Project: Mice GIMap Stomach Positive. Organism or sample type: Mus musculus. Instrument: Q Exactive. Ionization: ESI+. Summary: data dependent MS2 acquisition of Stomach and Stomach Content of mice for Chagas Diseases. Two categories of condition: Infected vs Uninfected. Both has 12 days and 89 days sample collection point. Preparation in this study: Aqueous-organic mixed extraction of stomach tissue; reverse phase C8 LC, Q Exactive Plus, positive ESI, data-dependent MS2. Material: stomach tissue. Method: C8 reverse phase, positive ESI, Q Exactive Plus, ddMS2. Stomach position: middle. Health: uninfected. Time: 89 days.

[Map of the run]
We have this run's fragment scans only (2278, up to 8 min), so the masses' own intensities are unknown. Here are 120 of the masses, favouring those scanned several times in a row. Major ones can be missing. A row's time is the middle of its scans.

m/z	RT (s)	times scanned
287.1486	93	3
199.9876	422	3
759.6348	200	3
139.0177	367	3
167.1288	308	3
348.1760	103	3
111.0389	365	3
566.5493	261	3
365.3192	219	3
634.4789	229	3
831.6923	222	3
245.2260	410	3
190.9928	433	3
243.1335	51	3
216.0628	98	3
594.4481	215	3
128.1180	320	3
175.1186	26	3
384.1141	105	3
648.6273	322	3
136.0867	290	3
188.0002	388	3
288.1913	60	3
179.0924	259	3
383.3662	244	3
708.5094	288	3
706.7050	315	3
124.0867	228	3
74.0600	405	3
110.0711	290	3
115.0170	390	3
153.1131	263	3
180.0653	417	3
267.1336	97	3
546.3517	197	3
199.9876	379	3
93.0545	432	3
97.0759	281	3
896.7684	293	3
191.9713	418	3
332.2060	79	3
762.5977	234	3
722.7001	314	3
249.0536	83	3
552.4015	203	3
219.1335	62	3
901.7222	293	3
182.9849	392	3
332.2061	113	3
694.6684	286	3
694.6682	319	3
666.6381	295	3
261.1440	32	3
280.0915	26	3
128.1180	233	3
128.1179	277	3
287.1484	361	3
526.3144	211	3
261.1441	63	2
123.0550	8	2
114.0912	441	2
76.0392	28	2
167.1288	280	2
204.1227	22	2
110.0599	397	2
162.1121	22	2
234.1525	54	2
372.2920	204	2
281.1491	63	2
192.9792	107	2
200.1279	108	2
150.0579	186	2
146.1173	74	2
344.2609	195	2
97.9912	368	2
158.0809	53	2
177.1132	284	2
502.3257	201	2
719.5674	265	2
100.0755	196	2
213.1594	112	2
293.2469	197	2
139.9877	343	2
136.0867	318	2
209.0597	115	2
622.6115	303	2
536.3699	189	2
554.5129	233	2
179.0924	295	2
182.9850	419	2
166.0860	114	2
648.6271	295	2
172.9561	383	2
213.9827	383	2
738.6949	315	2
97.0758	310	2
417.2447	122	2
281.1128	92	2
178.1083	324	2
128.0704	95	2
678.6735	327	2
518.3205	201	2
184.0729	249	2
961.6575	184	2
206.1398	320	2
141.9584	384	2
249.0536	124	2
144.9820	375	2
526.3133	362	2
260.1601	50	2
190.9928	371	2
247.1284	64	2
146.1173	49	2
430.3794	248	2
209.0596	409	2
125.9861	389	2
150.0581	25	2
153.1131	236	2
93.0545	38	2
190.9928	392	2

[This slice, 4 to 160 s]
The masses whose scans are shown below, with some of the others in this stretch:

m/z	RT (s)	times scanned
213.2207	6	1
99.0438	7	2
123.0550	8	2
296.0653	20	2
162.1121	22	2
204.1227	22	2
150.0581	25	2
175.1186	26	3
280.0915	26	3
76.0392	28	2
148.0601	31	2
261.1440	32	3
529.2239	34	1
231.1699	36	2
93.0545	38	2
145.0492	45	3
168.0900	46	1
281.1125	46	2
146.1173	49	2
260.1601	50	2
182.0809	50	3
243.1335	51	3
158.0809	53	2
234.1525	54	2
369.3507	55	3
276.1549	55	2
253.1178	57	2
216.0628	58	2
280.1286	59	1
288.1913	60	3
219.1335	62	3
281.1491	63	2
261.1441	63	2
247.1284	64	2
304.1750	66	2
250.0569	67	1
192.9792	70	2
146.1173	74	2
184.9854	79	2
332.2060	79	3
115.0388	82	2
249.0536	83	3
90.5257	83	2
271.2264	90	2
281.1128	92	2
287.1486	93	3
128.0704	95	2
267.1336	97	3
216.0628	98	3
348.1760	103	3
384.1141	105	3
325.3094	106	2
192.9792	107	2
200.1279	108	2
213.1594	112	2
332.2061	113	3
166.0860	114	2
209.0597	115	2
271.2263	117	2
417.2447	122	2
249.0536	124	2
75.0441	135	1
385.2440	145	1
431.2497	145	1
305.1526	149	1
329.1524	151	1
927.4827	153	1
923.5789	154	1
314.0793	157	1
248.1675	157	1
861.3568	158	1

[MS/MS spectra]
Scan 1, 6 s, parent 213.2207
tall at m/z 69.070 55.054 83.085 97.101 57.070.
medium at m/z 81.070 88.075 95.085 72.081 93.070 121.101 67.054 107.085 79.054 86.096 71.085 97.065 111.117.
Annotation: Small ions: 111.117 C8H15+, 97.101 C7H13+, 83.085 C6H11+, 71.085 C5H11+, 69.070 C5H9+, 57.070 C4H9+, 55.054 C4H7+. No confident formula. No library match.

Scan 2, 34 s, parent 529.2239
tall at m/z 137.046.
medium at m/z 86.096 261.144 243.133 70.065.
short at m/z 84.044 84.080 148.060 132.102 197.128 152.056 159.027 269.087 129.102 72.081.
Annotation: Small ions: 137.046 C5H5N4O+, 86.096 C5H12N+, 70.065 C4H8N+. Ranked ion formulas (unconfirmed): C21H33N6O10+, score 0.24. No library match.

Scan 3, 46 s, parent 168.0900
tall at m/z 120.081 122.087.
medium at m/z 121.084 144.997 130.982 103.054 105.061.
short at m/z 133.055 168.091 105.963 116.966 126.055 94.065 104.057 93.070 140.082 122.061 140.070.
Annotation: Small ions: 120.081 C8H10N+, 103.054 C8H7+. No confident formula. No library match.

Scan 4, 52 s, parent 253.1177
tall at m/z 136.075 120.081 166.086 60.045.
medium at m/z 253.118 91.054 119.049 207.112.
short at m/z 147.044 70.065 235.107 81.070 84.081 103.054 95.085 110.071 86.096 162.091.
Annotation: C12H16N2O4, [M+H]+: Ser-phe or an isomer (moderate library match). NC(CO)C(=O)NC(Cc1ccccc1)C(=O)O. Compound class: Carboxylic acids and derivatives.
Annotated peaks: m/z 60.045 C2H6NO+ (C10H11NO3 lost); m/z 70.065 C4H8N+ (C8H9NO4 lost); m/z 81.070 C6H9+ (C6H8N2O4 lost); m/z 84.081 C5H10N+ (C7H7NO4 lost); m/z 86.096 C5H12N+ (C7H5NO4 lost); m/z 95.085 C7H11+ (C5H6N2O4 lost); m/z 120.081 C8H10N+ (C4H7NO4 lost); m/z 136.075 C8H10NO+ (C4H7NO3 lost); m/z 162.091 C10H12NO+ (C2H5NO3 lost); m/z 166.086 C9H12NO2+ (C3H5NO2 lost); m/z 207.112 C11H15N2O2+ (CH2O2 lost); m/z 235.107 C12H15N2O3+ (H2O lost); m/z 253.118 precursor

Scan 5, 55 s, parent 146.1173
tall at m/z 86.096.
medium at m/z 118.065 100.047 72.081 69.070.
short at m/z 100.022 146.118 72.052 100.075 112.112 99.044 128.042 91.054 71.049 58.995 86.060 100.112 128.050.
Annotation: The ion is C7H16NO2+. Estimated probability 1.00. Class: Carboxylic acids and derivatives.
Annotated peaks: m/z 69.070 C5H9+ (C2H7NO2 lost); m/z 72.081 C4H10N+ (C3H6O2 lost); m/z 86.096 C5H12N+ (C2H4O2 lost); m/z 146.118 precursor

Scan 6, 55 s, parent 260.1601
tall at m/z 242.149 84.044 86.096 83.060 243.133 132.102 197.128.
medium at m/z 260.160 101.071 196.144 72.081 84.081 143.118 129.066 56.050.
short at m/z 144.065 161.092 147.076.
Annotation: Likely formula C11H21N3O4 ([M+H]+, ion C11H22N3O4+). Estimated probability 0.98. Class: Carboxylic acids and derivatives.
Annotated peaks: m/z 56.050 C3H6N+; m/z 72.081 C4H10N+ (C7H12N2O4 lost); m/z 83.060 C4H7N2+ (C7H15NO4 lost); m/z 84.044 C4H6NO+ (C7H16N2O3 lost); m/z 84.081 C5H10N+ (C6H12N2O4 lost); m/z 86.096 C5H12N+ (C6H10N2O4 lost); m/z 101.071 C4H9N2O+ (C7H13NO3 lost); m/z 129.066 C5H9N2O2+ (C6H13NO2 lost); m/z 132.102 C6H14NO2+ (C5H8N2O2 lost); m/z 143.118 C7H15N2O+ (C4H7NO3 lost); m/z 144.065 C6H10NO3+ (C5H12N2O lost); m/z 147.076 C5H11N2O3+ (C6H11NO lost); m/z 161.092 C6H13N2O3+ (C5H9NO lost); m/z 196.144 C10H18N3O+ (CH2O2 + H2O lost); m/z 197.128 C10H17N2O2+ (CH5NO2 lost); m/z 242.149 C11H20N3O3+ (H2O lost); m/z 243.133 C11H19N2O4+ (NH3 lost); m/z 260.160 precursor
Candidates for C11H21N3O4 [M+H]+, with the chance of each: 0.10 Gln-Ile, CCC(C)C(NC(=O)C(N)CCC(N)=O)C(=O)O; 0.06 Gln-Leu, CC(C)CC(NC(=O)C(N)CCC(N)=O)C(=O)O; 0.84 none of these

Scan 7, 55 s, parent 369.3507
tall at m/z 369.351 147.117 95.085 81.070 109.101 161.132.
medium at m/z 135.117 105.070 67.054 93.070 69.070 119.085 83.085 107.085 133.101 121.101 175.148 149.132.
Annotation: The ion is best explained as C27H45+.
Annotated peaks: m/z 67.054 C5H7+; m/z 69.070 C5H9+; m/z 81.070 C6H9+; m/z 83.085 C6H11+; m/z 93.070 C7H9+; m/z 95.085 C7H11+; m/z 105.070 C8H9+; m/z 107.085 C8H11+; m/z 109.101 C8H13+; m/z 119.085 C9H11+; m/z 121.101 C9H13+; m/z 133.101 C10H13+; m/z 135.117 C10H15+; m/z 147.117 C11H15+; m/z 149.132 C11H17+; m/z 161.132 C12H17+; m/z 175.148 C13H19+ (C14H26 lost); m/z 369.351 precursor

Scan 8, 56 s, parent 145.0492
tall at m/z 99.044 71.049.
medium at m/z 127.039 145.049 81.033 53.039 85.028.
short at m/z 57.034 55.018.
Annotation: The ion is C6H9O4+. Estimated probability 1.00.
Annotated peaks: m/z 53.039 C4H5+ (C2H4O4 lost); m/z 55.018 C3H3O+ (C3H6O3 lost); m/z 57.034 C3H5O+ (C3H4O3 lost); m/z 71.049 C4H7O+ (C2H2O3 lost); m/z 81.033 C5H5O+ (CH2O2 + H2O lost); m/z 85.028 C4H5O2+ (C2H4O2 lost); m/z 99.044 C5H7O2+ (CH2O2 lost); m/z 127.039 C6H7O3+ (H2O lost); m/z 145.049 precursor

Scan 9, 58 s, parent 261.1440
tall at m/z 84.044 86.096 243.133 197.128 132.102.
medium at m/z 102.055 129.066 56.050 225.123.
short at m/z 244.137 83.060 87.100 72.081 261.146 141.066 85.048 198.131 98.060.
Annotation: Likely formula C11H20N2O5 ([M+H]+, ion C11H21N2O5+). Estimated probability 0.99. Class: Carboxylic acids and derivatives.
Annotated peaks: m/z 56.050 C3H6N+; m/z 84.044 C4H6NO+ (C7H15NO4 lost); m/z 86.096 C5H12N+ (C6H9NO5 lost); m/z 102.055 C4H8NO2+ (C7H13NO3 lost); m/z 129.066 C5H9N2O2+ (C6H12O3 lost); m/z 132.102 C6H14NO2+ (C5H7NO3 lost); m/z 197.128 C10H17N2O2+ (CH2O2 + H2O lost); m/z 225.123 C11H17N2O3+ (2 H2O lost); m/z 243.133 C11H19N2O4+ (H2O lost); m/z 261.146 precursor
Candidates for C11H20N2O5 [M+H]+, with the chance of each: 0.43 glutamylisoleucine, CCC(C)C(NC(=O)C(N)CCC(=O)O)C(=O)O; 0.03 Glu-Leu, CC(C)CC(NC(=O)C(N)CCC(=O)O)C(=O)O; 0.03 gamma-Glu-Ile, CCC(C)C(NC(=O)CCC(N)C(=O)O)C(=O)O; 0.51 none of these

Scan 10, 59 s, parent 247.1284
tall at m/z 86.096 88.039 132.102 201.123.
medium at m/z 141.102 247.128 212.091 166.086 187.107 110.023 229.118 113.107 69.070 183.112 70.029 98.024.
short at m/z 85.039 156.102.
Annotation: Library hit: aspartylleucine; C10H18N2O5; [M+H]+; C(N)(CC(=O)O)C(=O)NC(CC(C)C)C(=O)O. Regioisomers cannot be ruled out by MS2. Class: Organic acids and derivatives / Carboxylic acids and derivatives.
Annotated peaks: m/z 69.070 C5H9+ (C5H10N2O5 lost); m/z 70.029 C3H4NO+ (C7H15NO4 lost); m/z 85.039 C3H5N2O+ (C7H14O4 lost); m/z 86.096 C5H12N+ (C5H7NO5 lost); m/z 88.039 C3H6NO2+ (C7H13NO3 lost); m/z 98.024 C4H4NO2+ (C6H15NO3 lost); m/z 110.023 C5H4NO2+; m/z 113.107 C6H13N2+ (C4H6O5 lost); m/z 132.102 C6H14NO2+ (C4H5NO3 lost); m/z 141.102 C7H13N2O+ (C3H6O4 lost); m/z 156.102 C8H14NO2+ (C2H5NO3 lost); m/z 166.086 C9H12NO2+; m/z 183.112 C9H15N2O2+ (CH2O2 + H2O lost); m/z 187.107 C8H15N2O3+ (C2H4O2 lost); m/z 201.123 C9H17N2O3+ (CH2O2 lost); m/z 212.091 C10H14NO4+ (H2O + NH3 lost); m/z 229.118 C10H17N2O4+ (H2O lost); m/z 247.128 precursor

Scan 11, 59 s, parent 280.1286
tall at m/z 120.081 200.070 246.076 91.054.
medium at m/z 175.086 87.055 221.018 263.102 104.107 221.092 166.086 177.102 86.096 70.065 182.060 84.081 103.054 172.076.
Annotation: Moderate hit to asparaginyl-phenylalanine, NC(=O)CC(N)C(=O)NC(Cc1ccccc1)C(=O)O; C13H17N3O4 as [M+H]+. The formula is firmer than the structure.
Annotated peaks: m/z 70.065 C4H8N+; m/z 84.081 C5H10N+ (C8H8N2O4 lost); m/z 86.096 C5H12N+ (C8H6N2O4 lost); m/z 87.055 C3H7N2O+ (C10H11NO3 lost); m/z 91.054 C7H7+ (C6H11N3O4 lost); m/z 103.054 C8H7+ (C5H11N3O4 lost); m/z 120.081 C8H10N+ (C5H8N2O4 lost); m/z 166.086 C9H12NO2+ (C4H6N2O2 lost); m/z 172.076 C11H10NO+ (C2H8N2O3 lost); m/z 175.086 C10H11N2O+ (C3H7NO3 lost); m/z 177.102 C10H13N2O+ (C3H5NO3 lost); m/z 182.060 C12H8NO+; m/z 200.070 C12H10NO2+; m/z 221.092 C11H13N2O3+ (C2H5NO lost); m/z 263.102 C13H15N2O4+ (NH3 lost)

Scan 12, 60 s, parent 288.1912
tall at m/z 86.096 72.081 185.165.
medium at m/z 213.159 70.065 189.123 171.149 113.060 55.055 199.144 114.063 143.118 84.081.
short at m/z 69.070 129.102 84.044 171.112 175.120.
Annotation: Likely formula C13H25N3O4 ([M+H]+, ion C13H26N3O4+). Estimated probability 0.98. Class: Polypeptides.
Annotated peaks: m/z 55.055 C4H7+; m/z 69.070 C5H9+; m/z 70.065 C4H8N+; m/z 72.081 C4H10N+; m/z 84.081 C5H10N+; m/z 86.096 C5H12N+; m/z 113.060 C6H9O2+ (C7H17N3O2 lost); m/z 129.102 C6H13N2O+ (C7H13NO3 lost); m/z 143.118 C7H15N2O+ (C6H11NO3 lost); m/z 171.149 C9H19N2O+ (C4H7NO3 lost); m/z 185.165 C10H21N2O+ (C3H5NO3 lost); m/z 189.123 C8H17N2O3+ (C5H9NO lost); m/z 199.144 C10H19N2O2+ (C3H7NO2 lost); m/z 213.159 C11H21N2O2+ (C2H5NO2 lost)
Candidates for C13H25N3O4 [M+H]+, with the chance of each: 0.43 Ile-Val-Gly, CCC(C)C(N)C(=O)NC(C(=O)NCC(=O)O)C(C)C; 0.04 Val-Ile-Gly, CCC(C)C(NC(=O)C(N)C(C)C)C(=O)NCC(=O)O; 0.53 none of these

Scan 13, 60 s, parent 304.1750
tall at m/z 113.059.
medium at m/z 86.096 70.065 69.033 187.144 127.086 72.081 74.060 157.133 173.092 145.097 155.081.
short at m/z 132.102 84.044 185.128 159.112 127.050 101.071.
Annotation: The ion is C14H26NO6+. Estimated probability 0.98. Class: Carboxylic acids and derivatives.
Annotated peaks: m/z 69.033 C4H5O+; m/z 113.059 C6H9O2+ (C8H17NO4 lost)

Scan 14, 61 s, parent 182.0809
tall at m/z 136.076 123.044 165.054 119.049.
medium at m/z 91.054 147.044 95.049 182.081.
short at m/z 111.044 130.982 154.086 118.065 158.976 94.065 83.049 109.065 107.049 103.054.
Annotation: Neutral formula C9H11NO3 ([M+H]+); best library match Tyrosine, SMILES NC(Cc1ccc(O)cc1)C(=O)O.
Annotated peaks: m/z 91.054 C7H7+ (C2H5NO3 lost); m/z 95.049 C6H7O+ (C3H5NO2 lost); m/z 103.054 C8H7+ (CH5NO3 lost); m/z 107.049 C7H7O+ (C2H5NO2 lost); m/z 109.065 C7H9O+ (C2H3NO2 lost); m/z 118.065 C8H8N+ (CH2O2 + H2O lost); m/z 119.049 C8H7O+ (CH5NO2 lost); m/z 123.044 C7H7O2+ (C2H5NO lost); m/z 136.076 C8H10NO+ (CH2O2 lost); m/z 147.044 C9H7O2+ (H2O + NH3 lost); m/z 165.054 C9H9O3+ (NH3 lost); m/z 182.081 precursor

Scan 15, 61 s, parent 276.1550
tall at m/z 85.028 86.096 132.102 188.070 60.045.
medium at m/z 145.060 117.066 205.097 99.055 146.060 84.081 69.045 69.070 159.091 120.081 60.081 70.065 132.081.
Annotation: Likely formula C11H21N3O5 ([M+H]+, ion C11H22N3O5+). Estimated probability 0.99.
Annotated peaks: m/z 60.045 C2H6NO+; m/z 60.081 C3H10N+; m/z 69.045 C3H5N2+; m/z 69.070 C5H9+; m/z 70.065 C4H8N+; m/z 84.081 C5H10N+ (C6H12N2O5 lost); m/z 85.028 C4H5O2+ (C7H17N3O3 lost); m/z 86.096 C5H12N+ (C6H10N2O5 lost); m/z 99.055 C4H7N2O+ (C7H15NO4 lost); m/z 117.066 C4H9N2O2+ (C7H13NO3 lost); m/z 120.081 C8H10N+; m/z 132.081 C9H10N+; m/z 132.102 C6H14NO2+ (C5H8N2O3 lost); m/z 145.060 C5H9N2O3+ (C6H13NO2 lost); m/z 146.060 C9H8NO+; m/z 159.091 C10H11N2+; m/z 205.097 C11H13N2O2+

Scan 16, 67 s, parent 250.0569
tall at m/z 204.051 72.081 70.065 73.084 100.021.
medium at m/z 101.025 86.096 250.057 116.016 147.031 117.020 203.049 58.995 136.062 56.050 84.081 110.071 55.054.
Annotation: Likely formula C8H12N2O5S ([M+H]+, ion C8H13N2O5S+). Estimated probability 0.83. Class: Carboxylic acids and derivatives. What was isolated is the M+1 isotope of that ion.

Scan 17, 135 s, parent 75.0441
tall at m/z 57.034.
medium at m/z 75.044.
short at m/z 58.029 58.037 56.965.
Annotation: Likely formula C3H6O2 ([M+H]+, ion C3H7O2+). Estimated probability 0.98.
Annotated peaks: m/z 57.034 C3H5O+ (H2O lost); m/z 75.044 precursor
Candidates, with the chance of each: 0.21 propionate, CCC(=O)O as [M+H]+; 0.13 Reuterin, O=CCCO as [M+H]+; 0.11 Hydroxyacetone, CC(=O)CO as [M+H]+; 0.05 Glycerol, OCC(O)CO as [M+H-H2O]+; 0.50 none of these

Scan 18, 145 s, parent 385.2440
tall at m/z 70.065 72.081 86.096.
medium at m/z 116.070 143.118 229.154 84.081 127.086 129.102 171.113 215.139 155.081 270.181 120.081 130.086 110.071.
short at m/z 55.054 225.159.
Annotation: Likely formula C18H32N4O5 ([M+H]+, ion C18H33N4O5+). Estimated probability 0.96.
Annotated peaks: m/z 55.054 C4H7+; m/z 70.065 C4H8N+; m/z 72.081 C4H10N+; m/z 84.081 C5H10N+; m/z 86.096 C5H12N+; m/z 110.071 C5H8N3+; m/z 116.070 C5H10NO2+; m/z 120.081 C8H10N+; m/z 127.086 C6H11N2O+; m/z 129.102 C6H13N2O+; m/z 130.086 C6H12NO2+; m/z 143.118 C7H15N2O+; m/z 155.081 C7H11N2O2+; m/z 171.113 C8H15N2O2+; m/z 215.139 C10H19N2O3+ (C8H14N2O2 lost); m/z 225.159 C12H21N2O2+ (C6H12N2O3 lost); m/z 229.154 C11H21N2O3+ (C7H12N2O2 lost); m/z 270.181 C13H24N3O3+ (C5H9NO2 lost)

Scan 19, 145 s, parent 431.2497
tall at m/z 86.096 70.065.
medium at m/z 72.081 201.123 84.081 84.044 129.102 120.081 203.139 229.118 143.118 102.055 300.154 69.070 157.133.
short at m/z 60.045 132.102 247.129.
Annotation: Likely formula C19H34N4O7 ([M+H]+, ion C19H35N4O7+). Estimated probability 0.94.
Annotated peaks: m/z 60.045 C2H6NO+; m/z 69.070 C5H9+; m/z 70.065 C4H8N+; m/z 72.081 C4H10N+; m/z 84.044 C4H6NO+; m/z 84.081 C5H10N+; m/z 86.096 C5H12N+; m/z 102.055 C4H8NO2+; m/z 120.081 C8H10N+; m/z 129.102 C6H13N2O+; m/z 132.102 C6H14NO2+; m/z 143.118 C7H15N2O+; m/z 157.133 C8H17N2O+; m/z 201.123 C9H17N2O3+; m/z 203.139 C9H19N2O3+; m/z 229.118 C10H17N2O4+; m/z 247.129 C10H19N2O5+ (C9H16N2O2 lost); m/z 300.154 C13H22N3O5+ (C6H13NO2 lost)

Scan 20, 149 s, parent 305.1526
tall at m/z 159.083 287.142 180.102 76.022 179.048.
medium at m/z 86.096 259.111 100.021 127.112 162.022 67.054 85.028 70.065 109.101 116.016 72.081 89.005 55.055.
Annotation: Likely formula C13H24N2O4S ([M+H]+, ion C13H25N2O4S+). Estimated probability 0.92. Class: Carboxylic acids and derivatives.
Annotated peaks: m/z 55.055 C4H7+; m/z 67.054 C5H7+; m/z 70.065 C4H8N+; m/z 72.081 C4H10N+; m/z 76.022 C2H6NS+; m/z 85.028 C4H5O2+; m/z 86.096 C5H12N+; m/z 89.005 C3H5OS+; m/z 100.021 C4H6NS+; m/z 109.101 C8H13+ (C5H12N2O4S lost); m/z 116.016 C4H6NOS+ (C9H19NO3 lost); m/z 127.112 C8H15O+ (C5H10N2O3S lost); m/z 159.083 C8H15OS+ (C5H10N2O3 lost); m/z 162.022 C5H8NO3S+ (C8H17NO lost); m/z 179.048 C5H11N2O3S+ (C8H14O lost); m/z 180.102 C10H14NO2+; m/z 259.111 C11H19N2O3S+ (C2H6O lost); m/z 287.142 C13H23N2O3S+ (H2O lost)

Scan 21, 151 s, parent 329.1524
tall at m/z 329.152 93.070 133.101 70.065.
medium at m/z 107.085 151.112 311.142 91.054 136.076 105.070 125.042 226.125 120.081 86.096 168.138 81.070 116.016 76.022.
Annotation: The ion is C15H25N2O4S+. Estimated probability 0.95.
Annotated peaks: m/z 70.065 C4H8N+; m/z 76.022 C2H6NS+; m/z 81.070 C6H9+; m/z 86.096 C5H12N+; m/z 91.054 C7H7+; m/z 93.070 C7H9+; m/z 105.070 C8H9+; m/z 107.085 C8H11+; m/z 116.016 C4H6NOS+; m/z 120.081 C8H10N+; m/z 125.042 C7H9S+; m/z 133.101 C10H13+ (C5H12N2O4S lost); m/z 136.076 C8H10NO+ (C7H15NO3S lost); m/z 151.112 C10H15O+ (C5H10N2O3S lost); m/z 168.138 C10H18NO+ (C5H7NO3S lost); m/z 226.125 C12H20NOS+ (C3H5NO3 lost); m/z 311.142 C15H23N2O3S+ (H2O lost); m/z 329.152 precursor

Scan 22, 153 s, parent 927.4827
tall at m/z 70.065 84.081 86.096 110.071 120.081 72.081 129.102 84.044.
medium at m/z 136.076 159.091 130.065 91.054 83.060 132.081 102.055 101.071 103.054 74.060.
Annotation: Small ions: 159.091 C10H11N2+, 136.076 C8H10NO+, 132.081 C9H10N+, 130.065 C9H8N+, 129.102 C6H13N2O+, 120.081 C8H10N+, 110.071 C5H8N3+, 103.054 C8H7+, 102.055 C4H8NO2+, 101.071 C4H9N2O+, 91.054 C7H7+, 86.096 C5H12N+, 84.081 C5H10N+, 84.044 C4H6NO+, 83.060 C4H7N2+, 74.060 C3H8NO+, 72.081 C4H10N+, 70.065 C4H8N+. No confident formula. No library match.

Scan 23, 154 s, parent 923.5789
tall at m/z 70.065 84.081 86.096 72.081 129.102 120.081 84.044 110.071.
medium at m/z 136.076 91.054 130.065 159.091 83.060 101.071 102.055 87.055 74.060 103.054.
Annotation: Small ions: 159.091 C10H11N2+, 136.076 C8H10NO+, 130.065 C9H8N+, 129.102 C6H13N2O+, 120.081 C8H10N+, 110.071 C5H8N3+, 103.054 C8H7+, 102.055 C4H8NO2+, 101.071 C4H9N2O+, 91.054 C7H7+, 87.055 C3H7N2O+, 86.096 C5H12N+, 84.081 C5H10N+, 84.044 C4H6NO+, 83.060 C4H7N2+, 74.060 C3H8NO+, 72.081 C4H10N+, 70.065 C4H8N+. No confident formula. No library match.

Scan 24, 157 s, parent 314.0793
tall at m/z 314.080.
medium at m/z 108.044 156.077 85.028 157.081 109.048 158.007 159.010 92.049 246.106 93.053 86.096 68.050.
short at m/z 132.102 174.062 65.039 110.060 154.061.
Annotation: Small ions: 156.077 C6H10N3O2+, 154.061 C6H8N3O2+, 132.102 C6H14NO2+, 110.060 C6H8NO+, 108.044 C6H6NO+, 92.049 C6H6N+, 86.096 C5H12N+, 85.028 C4H5O2+, 68.050 C4H6N+, 65.039 C5H5+. No confident formula. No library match.

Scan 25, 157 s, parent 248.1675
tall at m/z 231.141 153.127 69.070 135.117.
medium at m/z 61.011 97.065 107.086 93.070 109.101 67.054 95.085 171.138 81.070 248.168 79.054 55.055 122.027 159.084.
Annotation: The ion is C12H26NO2S+. Estimated probability 0.98.
Annotated peaks: m/z 55.055 C4H7+ (C8H19NO2S lost); m/z 61.011 C2H5S+ (C10H21NO2 lost); m/z 67.054 C5H7+; m/z 69.070 C5H9+ (C7H17NO2S lost); m/z 79.054 C6H7+; m/z 81.070 C6H9+; m/z 93.070 C7H9+; m/z 95.085 C7H11+; m/z 97.065 C6H9O+; m/z 107.086 C8H11+; m/z 109.101 C8H13+; m/z 122.027 C3H8NO2S+ (C9H18 lost); m/z 135.117 C10H15+; m/z 153.127 C10H17O+; m/z 159.084 C8H15OS+ (C4H11NO lost); m/z 171.138 C10H19O2+ (C2H7NS lost); m/z 231.141 C12H23O2S+ (NH3 lost); m/z 248.168 precursor

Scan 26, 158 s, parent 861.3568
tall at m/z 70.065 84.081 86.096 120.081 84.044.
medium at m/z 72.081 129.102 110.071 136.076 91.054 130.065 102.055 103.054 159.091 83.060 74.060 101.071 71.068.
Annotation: Small ions: 159.091 C10H11N2+, 136.076 C8H10NO+, 130.065 C9H8N+, 129.102 C6H13N2O+, 120.081 C8H10N+, 110.071 C5H8N3+, 103.054 C8H7+, 102.055 C4H8NO2+, 101.071 C4H9N2O+, 91.054 C7H7+, 86.096 C5H12N+, 84.081 C5H10N+, 84.044 C4H6NO+, 83.060 C4H7N2+, 74.060 C3H8NO+, 72.081 C4H10N+, 70.065 C4H8N+. No confident formula. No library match.

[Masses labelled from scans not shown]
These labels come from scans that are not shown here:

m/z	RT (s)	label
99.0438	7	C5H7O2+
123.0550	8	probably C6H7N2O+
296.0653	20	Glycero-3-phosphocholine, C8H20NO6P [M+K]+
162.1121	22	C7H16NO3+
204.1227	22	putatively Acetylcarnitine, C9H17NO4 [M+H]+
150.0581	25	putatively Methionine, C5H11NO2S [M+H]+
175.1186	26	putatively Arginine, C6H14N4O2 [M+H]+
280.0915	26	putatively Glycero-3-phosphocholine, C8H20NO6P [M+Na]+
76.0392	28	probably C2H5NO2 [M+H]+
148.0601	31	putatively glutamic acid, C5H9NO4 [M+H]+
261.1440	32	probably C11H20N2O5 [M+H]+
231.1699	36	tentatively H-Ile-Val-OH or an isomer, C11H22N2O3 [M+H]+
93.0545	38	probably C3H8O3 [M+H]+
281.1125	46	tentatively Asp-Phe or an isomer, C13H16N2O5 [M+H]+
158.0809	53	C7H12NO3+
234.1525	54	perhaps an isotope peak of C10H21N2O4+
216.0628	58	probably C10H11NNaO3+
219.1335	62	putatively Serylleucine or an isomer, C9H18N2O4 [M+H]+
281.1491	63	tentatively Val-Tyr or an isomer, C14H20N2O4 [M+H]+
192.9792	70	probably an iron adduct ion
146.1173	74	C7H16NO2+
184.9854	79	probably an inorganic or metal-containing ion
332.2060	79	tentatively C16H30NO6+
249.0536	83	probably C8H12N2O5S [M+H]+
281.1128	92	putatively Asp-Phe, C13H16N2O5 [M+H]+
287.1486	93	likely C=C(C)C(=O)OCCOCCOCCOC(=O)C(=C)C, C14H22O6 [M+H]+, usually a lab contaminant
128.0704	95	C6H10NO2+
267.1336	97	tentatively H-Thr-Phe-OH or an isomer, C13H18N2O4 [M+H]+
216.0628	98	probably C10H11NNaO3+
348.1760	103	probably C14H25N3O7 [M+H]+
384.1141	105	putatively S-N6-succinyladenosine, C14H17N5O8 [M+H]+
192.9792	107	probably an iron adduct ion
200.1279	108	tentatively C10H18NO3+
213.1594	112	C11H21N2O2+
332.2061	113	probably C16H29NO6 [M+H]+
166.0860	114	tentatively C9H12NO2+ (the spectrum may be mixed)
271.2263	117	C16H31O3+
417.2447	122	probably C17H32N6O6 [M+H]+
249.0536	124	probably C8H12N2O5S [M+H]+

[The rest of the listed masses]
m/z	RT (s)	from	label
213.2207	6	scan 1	unassigned
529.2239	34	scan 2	unassigned
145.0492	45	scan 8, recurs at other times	C6H9O4+ (perhaps background, or a peak's tail)
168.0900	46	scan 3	unassigned
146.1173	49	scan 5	C7H16NO2+
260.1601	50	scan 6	probably C11H21N3O4 [M+H]+
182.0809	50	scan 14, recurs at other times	putatively Tyrosine, C9H11NO3 [M+H]+ (perhaps background, or a peak's tail)
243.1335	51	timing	probably [M+H-NH3]+ of the molecule that gives 260.1601 (C11H21N3O4)
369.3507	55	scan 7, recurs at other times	C27H45+ (perhaps background, or a peak's tail)
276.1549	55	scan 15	probably C11H21N3O5 [M+H]+
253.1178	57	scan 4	tentatively Ser-phe or an isomer, C12H16N2O4 [M+H]+
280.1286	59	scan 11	tentatively asparaginyl-phenylalanine or an isomer, C13H17N3O4 [M+H]+
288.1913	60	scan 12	probably C13H25N3O4 [M+H]+
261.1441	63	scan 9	probably C11H20N2O5 [M+H]+
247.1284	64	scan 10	putatively aspartylleucine or an isomer, C10H18N2O5 [M+H]+
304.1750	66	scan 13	C14H26NO6+
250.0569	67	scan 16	perhaps an isotope peak of C8H13N2O5S+
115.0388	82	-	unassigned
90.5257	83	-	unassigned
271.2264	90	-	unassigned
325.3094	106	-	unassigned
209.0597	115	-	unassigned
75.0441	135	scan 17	probably C3H6O2 [M+H]+
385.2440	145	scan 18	probably C18H32N4O5 [M+H]+
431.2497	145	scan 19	probably C19H34N4O7 [M+H]+
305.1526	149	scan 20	probably C13H24N2O4S [M+H]+
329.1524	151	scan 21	C15H25N2O4S+
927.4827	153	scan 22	unassigned
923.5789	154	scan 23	unassigned
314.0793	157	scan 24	unassigned
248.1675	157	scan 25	C12H26NO2S+
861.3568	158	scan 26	unassigned

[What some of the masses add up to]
- At 50 s, 2 masses probably come from one molecule, C11H21N3O4: 260.1601 [M+H]+ and 243.1335 [M+H-NH3]+.